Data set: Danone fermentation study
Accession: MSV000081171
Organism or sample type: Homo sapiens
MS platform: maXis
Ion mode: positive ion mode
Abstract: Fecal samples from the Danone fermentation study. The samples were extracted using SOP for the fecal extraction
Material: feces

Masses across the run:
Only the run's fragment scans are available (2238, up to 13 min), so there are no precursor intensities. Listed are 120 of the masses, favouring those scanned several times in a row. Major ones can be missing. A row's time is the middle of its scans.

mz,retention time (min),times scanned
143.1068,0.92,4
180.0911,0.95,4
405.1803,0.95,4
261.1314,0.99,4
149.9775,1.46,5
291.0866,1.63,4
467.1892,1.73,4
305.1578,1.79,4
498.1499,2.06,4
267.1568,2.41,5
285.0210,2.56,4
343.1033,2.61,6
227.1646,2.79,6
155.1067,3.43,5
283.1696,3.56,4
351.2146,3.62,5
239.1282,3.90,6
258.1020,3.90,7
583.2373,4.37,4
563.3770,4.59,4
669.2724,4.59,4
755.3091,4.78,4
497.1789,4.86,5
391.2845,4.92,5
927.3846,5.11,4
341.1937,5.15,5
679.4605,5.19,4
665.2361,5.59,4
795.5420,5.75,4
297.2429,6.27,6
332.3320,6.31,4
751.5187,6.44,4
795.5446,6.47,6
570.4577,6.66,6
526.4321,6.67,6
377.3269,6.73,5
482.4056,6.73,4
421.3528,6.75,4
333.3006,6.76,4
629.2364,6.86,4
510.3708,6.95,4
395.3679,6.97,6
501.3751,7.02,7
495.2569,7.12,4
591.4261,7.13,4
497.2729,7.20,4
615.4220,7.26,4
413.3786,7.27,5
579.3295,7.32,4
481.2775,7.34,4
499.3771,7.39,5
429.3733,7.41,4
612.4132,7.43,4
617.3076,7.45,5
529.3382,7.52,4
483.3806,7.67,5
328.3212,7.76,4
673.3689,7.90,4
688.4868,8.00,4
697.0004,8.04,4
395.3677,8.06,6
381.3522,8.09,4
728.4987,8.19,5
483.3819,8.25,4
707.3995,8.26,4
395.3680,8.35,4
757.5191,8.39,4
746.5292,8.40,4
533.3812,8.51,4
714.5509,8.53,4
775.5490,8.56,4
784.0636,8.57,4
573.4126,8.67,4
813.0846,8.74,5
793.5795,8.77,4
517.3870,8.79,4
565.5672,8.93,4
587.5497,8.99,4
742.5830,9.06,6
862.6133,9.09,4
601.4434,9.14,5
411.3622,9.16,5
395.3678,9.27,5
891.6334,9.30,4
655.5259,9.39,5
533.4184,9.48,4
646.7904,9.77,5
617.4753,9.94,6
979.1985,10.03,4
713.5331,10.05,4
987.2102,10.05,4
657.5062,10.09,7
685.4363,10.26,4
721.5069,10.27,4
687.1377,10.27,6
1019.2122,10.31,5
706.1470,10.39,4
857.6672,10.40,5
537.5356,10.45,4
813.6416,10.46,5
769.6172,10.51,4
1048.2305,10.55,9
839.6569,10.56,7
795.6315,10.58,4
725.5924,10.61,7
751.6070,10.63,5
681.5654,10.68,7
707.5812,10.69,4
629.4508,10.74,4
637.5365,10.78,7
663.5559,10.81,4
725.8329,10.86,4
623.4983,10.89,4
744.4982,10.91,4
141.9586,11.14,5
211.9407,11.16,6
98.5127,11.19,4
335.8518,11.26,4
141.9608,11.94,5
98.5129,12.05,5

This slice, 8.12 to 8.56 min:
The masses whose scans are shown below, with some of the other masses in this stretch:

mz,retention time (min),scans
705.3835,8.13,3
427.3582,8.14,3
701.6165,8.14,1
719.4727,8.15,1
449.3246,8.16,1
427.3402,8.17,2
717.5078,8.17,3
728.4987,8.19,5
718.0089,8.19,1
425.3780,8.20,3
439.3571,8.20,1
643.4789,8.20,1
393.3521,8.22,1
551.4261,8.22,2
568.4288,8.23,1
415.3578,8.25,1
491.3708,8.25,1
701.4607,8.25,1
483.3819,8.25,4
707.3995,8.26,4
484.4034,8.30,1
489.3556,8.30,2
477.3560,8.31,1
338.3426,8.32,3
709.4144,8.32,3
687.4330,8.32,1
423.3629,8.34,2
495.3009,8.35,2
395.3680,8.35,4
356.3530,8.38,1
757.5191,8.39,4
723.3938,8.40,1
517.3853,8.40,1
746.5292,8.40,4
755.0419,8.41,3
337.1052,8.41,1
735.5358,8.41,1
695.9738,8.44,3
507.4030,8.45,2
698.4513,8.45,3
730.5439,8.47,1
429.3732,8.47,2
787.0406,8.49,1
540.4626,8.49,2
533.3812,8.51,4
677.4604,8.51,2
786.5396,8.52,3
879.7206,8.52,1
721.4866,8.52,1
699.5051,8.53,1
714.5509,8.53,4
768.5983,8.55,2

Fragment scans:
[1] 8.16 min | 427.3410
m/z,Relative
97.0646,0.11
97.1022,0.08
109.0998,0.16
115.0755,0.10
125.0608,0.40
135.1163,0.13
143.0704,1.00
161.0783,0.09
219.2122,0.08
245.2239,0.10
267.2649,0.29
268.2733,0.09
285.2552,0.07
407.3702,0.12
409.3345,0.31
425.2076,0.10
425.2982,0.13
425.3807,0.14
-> Best ion formula, uncertain: C25H47O5+.

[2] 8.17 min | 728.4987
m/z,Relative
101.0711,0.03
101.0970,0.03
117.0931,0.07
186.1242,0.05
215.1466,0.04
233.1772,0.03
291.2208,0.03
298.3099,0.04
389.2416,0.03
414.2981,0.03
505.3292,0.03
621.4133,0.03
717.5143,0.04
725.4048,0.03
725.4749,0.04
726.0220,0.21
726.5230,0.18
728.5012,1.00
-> Low-mass fragments fit 101.0711 C4H9N2O+. No confident formula. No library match.

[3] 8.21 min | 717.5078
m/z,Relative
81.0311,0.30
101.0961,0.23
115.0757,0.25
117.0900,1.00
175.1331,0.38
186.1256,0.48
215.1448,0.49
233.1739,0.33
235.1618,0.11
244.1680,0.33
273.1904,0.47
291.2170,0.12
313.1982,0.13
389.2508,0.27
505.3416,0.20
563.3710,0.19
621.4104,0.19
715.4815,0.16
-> Low-mass fragments fit 115.0757 C6H11O2+, 101.0961 C6H13O+. No confident formula. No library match.

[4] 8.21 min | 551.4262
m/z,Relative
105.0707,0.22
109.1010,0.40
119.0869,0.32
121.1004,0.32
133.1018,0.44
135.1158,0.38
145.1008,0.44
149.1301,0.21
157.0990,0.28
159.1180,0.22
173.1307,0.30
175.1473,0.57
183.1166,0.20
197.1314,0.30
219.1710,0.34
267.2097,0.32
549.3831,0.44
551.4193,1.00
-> Low-mass fragments fit 145.1008 C11H13+, 135.1158 C10H15+, 133.1018 C10H13+, 121.1004 C9H13+, 109.1010 C8H13+. No confident formula. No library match.

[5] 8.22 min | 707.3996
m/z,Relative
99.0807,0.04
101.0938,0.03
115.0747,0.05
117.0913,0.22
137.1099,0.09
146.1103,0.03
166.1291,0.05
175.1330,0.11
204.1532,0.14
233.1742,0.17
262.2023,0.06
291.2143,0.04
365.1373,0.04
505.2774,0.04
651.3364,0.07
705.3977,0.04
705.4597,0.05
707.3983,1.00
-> Losses from the precursor: C4H8 to 651.3364. Low-mass fragments fit 117.0913 C6H13O2+, 99.0807 C6H11O+. No confident formula. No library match.

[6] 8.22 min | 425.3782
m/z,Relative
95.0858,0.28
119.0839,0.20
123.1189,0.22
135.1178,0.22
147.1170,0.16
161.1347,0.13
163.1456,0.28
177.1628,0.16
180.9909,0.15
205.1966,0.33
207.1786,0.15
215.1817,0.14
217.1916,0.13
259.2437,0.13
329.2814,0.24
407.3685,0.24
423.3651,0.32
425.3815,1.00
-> Losses from the precursor: H2O to 407.3685. Low-mass fragments fit 147.1170 C11H15+, 95.0858 C7H11+. No confident formula. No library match.

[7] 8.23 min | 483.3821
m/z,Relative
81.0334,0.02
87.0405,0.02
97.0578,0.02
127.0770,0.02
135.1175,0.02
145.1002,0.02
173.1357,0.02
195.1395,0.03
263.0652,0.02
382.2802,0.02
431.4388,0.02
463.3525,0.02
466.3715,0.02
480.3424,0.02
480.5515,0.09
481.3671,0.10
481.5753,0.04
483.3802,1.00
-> Best ion formula, uncertain: C32H51O3+. This scan alone may not settle the call.

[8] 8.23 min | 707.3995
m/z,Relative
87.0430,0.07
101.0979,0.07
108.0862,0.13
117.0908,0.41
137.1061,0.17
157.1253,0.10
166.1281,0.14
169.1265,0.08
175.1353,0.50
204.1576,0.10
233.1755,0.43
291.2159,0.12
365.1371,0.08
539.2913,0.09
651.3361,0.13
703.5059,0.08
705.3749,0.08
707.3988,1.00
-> Losses from the precursor: C4H8 to 651.3361. No confident formula. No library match.

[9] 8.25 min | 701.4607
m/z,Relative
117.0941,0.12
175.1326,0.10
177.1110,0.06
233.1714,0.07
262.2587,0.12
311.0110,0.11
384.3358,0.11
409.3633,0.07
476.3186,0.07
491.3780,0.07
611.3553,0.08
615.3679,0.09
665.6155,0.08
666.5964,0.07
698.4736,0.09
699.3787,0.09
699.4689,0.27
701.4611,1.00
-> No confident formula. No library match.

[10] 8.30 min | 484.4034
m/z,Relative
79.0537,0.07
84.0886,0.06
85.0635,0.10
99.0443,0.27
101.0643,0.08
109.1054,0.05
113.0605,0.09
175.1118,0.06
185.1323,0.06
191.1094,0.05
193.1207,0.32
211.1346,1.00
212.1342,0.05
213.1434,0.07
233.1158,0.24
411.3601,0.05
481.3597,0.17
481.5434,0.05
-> Low-mass fragments fit 99.0443 C5H7O2+, 79.0537 C6H7+. No confident formula. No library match.

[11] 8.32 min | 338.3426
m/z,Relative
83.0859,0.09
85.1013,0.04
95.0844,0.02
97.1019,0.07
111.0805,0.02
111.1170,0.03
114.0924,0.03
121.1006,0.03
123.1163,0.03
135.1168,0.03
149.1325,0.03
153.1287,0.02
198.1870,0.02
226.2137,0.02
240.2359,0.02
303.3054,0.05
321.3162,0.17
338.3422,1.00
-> The ion is C22H44NO+. Likely class: Fatty Acyls.
Peaks:
83.0859 C6H11+
85.1013 C6H13+
95.0844 C7H11+
97.1019 C7H13+
111.0805 C7H11O+
111.1170 C8H15+
121.1006 C9H13+
123.1163 C9H15+
135.1168 C10H15+
149.1325 C11H17+
303.3054 C22H39+ (loss of H2O + NH3)
321.3162 C22H41O+ (loss of NH3)
338.3422 C22H44NO+ (precursor)

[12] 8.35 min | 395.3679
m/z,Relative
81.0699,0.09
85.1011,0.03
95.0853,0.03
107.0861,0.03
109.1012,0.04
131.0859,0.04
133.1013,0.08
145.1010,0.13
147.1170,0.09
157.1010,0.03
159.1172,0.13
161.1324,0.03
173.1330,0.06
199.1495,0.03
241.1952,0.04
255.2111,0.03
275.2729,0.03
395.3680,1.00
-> Best ion formula, uncertain: C29H47+. Likely class: Steroids and steroid derivatives.
Peaks:
81.0699 C6H9+
85.1011 C6H13+
95.0853 C7H11+
107.0861 C8H11+
109.1012 C8H13+
131.0859 C10H11+
133.1013 C10H13+
145.1010 C11H13+
147.1170 C11H15+
157.1010 C12H13+
159.1172 C12H15+
161.1324 C12H17+
173.1330 C13H17+
241.1952 C18H25+
255.2111 C19H27+
275.2729 C20H35+
395.3680 C29H47+ (precursor)
Candidates, with the chance of each:
19% Ikshusterol, CCC(CCC(C)C1CCC2C3C(O)C=C4CC(O)CCC4(C)C3CCC12C)C(C)C as [M+H-2H2O]+
4% Stigmast-4-ene-3,6-diol, CCC(CCC(C)C1CCC2C3CC(O)C4=CC(O)CCC4(C)C3CCC12C)C(C)C as [M+H-2H2O]+
4% CCC(CCC(C)C1CCC2C3C=CC4=CC=CCC4(C)C3CCC12C)C(C)C as [M+H]+
73% something else

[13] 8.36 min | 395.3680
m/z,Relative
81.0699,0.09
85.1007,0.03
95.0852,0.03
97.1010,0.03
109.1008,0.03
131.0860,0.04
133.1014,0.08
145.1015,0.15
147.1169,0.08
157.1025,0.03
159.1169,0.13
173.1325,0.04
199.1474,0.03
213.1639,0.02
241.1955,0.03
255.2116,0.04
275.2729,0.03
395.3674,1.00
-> Best ion formula, uncertain: C29H47+. Likely class: Steroids and steroid derivatives.
Peaks:
81.0699 C6H9+
85.1007 C6H13+
95.0852 C7H11+
97.1010 C7H13+
109.1008 C8H13+
131.0860 C10H11+
133.1014 C10H13+
145.1015 C11H13+
147.1169 C11H15+
159.1169 C12H15+
173.1325 C13H17+
199.1474 C15H19+
213.1639 C16H21+
241.1955 C18H25+
255.2116 C19H27+
275.2729 C20H35+
395.3674 C29H47+ (precursor)
Candidates, with the chance of each:
19% Ikshusterol, CCC(CCC(C)C1CCC2C3C(O)C=C4CC(O)CCC4(C)C3CCC12C)C(C)C as [M+H-2H2O]+
4% Stigmast-4-ene-3,6-diol, CCC(CCC(C)C1CCC2C3CC(O)C4=CC(O)CCC4(C)C3CCC12C)C(C)C as [M+H-2H2O]+
4% CCC(CCC(C)C1CCC2C3C=CC4=CC=CCC4(C)C3CCC12C)C(C)C as [M+H]+
73% something else

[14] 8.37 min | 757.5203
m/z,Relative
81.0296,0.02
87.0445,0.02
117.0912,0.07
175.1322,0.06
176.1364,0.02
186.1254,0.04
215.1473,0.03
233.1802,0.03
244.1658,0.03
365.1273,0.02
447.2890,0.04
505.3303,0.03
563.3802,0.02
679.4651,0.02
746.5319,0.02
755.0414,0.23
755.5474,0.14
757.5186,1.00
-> Low-mass fragments fit 117.0912 C6H13O2+, 87.0445 C4H7O2+. No confident formula. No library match.

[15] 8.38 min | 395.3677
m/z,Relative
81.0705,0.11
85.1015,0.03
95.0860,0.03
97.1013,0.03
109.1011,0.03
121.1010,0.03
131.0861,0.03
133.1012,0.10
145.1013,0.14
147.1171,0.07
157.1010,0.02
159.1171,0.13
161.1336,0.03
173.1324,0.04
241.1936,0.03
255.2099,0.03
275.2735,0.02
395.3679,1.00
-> Best ion formula, uncertain: C29H47+. Likely class: Steroids and steroid derivatives.
Peaks:
81.0705 C6H9+
85.1015 C6H13+
95.0860 C7H11+
97.1013 C7H13+
109.1011 C8H13+
121.1010 C9H13+
131.0861 C10H11+
133.1012 C10H13+
145.1013 C11H13+
147.1171 C11H15+
157.1010 C12H13+
159.1171 C12H15+
173.1324 C13H17+
241.1936 C18H25+
255.2099 C19H27+
275.2735 C20H35+
395.3679 C29H47+ (precursor)
Candidates, with the chance of each:
19% Ikshusterol, CCC(CCC(C)C1CCC2C3C(O)C=C4CC(O)CCC4(C)C3CCC12C)C(C)C as [M+H-2H2O]+
4% Stigmast-4-ene-3,6-diol, CCC(CCC(C)C1CCC2C3CC(O)C4=CC(O)CCC4(C)C3CCC12C)C(C)C as [M+H-2H2O]+
4% CCC(CCC(C)C1CCC2C3C=CC4=CC=CCC4(C)C3CCC12C)C(C)C as [M+H]+
73% something else

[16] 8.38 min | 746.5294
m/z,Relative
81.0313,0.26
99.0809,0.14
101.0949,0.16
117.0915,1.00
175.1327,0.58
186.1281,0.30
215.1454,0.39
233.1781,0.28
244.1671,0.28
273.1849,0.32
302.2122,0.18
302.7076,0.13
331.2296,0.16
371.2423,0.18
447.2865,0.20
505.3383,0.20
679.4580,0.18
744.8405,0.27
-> Low-mass fragments fit 117.0915 C6H13O2+, 99.0809 C6H11O+. No confident formula. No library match.

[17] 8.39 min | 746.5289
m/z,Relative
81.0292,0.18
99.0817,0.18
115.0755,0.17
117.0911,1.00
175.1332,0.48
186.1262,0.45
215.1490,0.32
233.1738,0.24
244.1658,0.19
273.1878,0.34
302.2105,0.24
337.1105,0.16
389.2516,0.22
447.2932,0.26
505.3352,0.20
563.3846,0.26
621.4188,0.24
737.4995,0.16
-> Low-mass fragments fit 117.0911 C6H13O2+, 115.0755 C6H11O2+. No confident formula. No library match.

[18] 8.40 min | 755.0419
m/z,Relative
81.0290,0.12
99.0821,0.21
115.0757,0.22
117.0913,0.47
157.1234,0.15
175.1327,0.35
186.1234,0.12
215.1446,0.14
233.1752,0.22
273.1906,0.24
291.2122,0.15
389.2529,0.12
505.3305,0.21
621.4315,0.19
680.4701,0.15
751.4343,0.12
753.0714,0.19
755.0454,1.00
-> Low-mass fragments fit 117.0913 C6H13O2+, 115.0757 C6H11O2+. No confident formula. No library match.

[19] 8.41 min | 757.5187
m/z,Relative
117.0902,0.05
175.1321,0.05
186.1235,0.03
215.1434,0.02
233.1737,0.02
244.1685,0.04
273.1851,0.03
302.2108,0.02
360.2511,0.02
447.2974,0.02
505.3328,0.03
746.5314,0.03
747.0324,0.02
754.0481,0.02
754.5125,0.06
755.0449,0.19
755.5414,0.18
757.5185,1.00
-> Best ion formula, uncertain: C41H75NO9P+. The selected precursor is its M+1 isotope peak.

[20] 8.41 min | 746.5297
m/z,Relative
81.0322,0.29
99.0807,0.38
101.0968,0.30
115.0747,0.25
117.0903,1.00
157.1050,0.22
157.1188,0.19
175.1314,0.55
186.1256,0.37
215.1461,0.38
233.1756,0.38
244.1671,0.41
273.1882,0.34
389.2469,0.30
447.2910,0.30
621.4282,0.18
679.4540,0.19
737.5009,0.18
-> Low-mass fragments fit 101.0968 C6H13O+, 99.0807 C6H11O+. No confident formula. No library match.

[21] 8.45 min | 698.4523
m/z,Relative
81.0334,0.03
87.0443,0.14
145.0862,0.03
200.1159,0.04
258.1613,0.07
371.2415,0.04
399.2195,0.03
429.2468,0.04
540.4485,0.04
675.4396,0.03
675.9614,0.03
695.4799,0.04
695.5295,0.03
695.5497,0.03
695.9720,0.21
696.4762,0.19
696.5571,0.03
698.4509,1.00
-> Low-mass fragments fit 145.0862 C7H13O3+, 87.0443 C4H7O2+. No confident formula. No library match.

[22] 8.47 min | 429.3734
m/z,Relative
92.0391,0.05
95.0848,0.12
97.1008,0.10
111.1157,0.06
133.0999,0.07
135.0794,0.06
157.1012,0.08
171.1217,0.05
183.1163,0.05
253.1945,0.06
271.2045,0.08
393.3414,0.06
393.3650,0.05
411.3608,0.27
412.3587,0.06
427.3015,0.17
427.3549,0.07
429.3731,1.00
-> The ion is C29H49O2+.

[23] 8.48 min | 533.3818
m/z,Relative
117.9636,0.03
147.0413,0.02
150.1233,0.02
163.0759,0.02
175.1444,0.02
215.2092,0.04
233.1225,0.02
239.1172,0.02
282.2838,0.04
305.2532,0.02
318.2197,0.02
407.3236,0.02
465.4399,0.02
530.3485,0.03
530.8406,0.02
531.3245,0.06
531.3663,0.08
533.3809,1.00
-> Low-mass fragments fit 150.1233 C5H16N3O2+. No confident formula. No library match.

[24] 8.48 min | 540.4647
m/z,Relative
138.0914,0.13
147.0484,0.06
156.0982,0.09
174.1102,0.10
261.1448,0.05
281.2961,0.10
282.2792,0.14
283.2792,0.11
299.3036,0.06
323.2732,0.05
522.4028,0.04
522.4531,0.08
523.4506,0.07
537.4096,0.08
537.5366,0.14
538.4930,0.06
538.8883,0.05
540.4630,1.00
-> Best ion formula, uncertain: C32H62NO5+. This scan alone may not settle the call.

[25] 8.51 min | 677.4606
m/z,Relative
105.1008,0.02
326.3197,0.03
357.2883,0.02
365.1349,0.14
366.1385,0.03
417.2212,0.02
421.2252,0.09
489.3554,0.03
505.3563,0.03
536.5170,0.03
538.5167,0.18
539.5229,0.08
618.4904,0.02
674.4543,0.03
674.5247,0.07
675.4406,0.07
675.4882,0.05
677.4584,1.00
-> No confident formula. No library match.

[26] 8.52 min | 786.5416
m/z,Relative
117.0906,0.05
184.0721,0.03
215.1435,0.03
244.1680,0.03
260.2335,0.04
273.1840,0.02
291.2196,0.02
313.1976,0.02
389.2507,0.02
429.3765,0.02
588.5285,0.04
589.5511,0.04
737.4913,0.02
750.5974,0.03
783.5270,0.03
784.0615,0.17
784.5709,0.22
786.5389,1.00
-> Best ion formula, uncertain: C46H77NO7P+. This scan alone may not settle the call.

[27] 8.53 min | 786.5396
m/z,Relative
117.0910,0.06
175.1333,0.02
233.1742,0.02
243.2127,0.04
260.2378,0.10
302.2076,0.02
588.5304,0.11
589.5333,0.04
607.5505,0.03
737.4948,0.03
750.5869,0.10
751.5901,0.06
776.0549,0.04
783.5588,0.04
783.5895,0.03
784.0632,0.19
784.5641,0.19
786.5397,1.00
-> Best ion formula, uncertain: C46H77NO7P+. This scan alone may not settle the call.

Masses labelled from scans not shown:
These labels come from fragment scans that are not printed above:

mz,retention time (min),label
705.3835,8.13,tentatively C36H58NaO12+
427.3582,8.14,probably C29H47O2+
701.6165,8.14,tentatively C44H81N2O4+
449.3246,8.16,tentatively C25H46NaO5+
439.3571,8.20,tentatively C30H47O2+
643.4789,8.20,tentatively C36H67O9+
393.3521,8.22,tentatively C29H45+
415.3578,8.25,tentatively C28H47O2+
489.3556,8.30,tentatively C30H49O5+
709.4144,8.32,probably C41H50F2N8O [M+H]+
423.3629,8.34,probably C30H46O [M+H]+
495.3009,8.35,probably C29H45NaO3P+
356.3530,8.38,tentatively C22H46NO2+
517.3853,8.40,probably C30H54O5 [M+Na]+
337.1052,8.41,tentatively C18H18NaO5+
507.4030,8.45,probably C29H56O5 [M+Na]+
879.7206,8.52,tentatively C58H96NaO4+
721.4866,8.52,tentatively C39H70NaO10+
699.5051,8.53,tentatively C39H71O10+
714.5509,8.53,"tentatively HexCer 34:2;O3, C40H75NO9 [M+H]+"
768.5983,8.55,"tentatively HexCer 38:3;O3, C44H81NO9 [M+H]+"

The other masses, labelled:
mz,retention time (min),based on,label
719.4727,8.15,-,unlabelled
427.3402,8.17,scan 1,tentatively C25H47O5+
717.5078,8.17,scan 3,unlabelled
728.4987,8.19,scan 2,unlabelled
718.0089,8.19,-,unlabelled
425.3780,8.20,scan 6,unlabelled
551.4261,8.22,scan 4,unlabelled
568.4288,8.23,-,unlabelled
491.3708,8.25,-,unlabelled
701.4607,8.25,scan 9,unlabelled
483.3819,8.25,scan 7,tentatively C32H51O3+
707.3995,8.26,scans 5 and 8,unlabelled
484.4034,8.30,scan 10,unlabelled
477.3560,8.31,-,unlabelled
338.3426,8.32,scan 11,C22H44NO+
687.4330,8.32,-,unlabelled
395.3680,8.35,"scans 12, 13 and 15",tentatively C29H47+
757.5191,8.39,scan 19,perhaps an isotope peak of C41H75NO9P+
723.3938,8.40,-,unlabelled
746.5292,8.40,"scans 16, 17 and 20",unlabelled
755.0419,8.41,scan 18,unlabelled
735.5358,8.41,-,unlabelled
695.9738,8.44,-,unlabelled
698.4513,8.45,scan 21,unlabelled
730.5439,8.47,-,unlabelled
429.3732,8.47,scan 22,probably C29H49O2+
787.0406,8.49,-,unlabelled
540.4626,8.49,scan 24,tentatively C32H62NO5+
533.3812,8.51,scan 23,unlabelled
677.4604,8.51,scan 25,unlabelled
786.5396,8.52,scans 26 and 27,tentatively C46H77NO7P+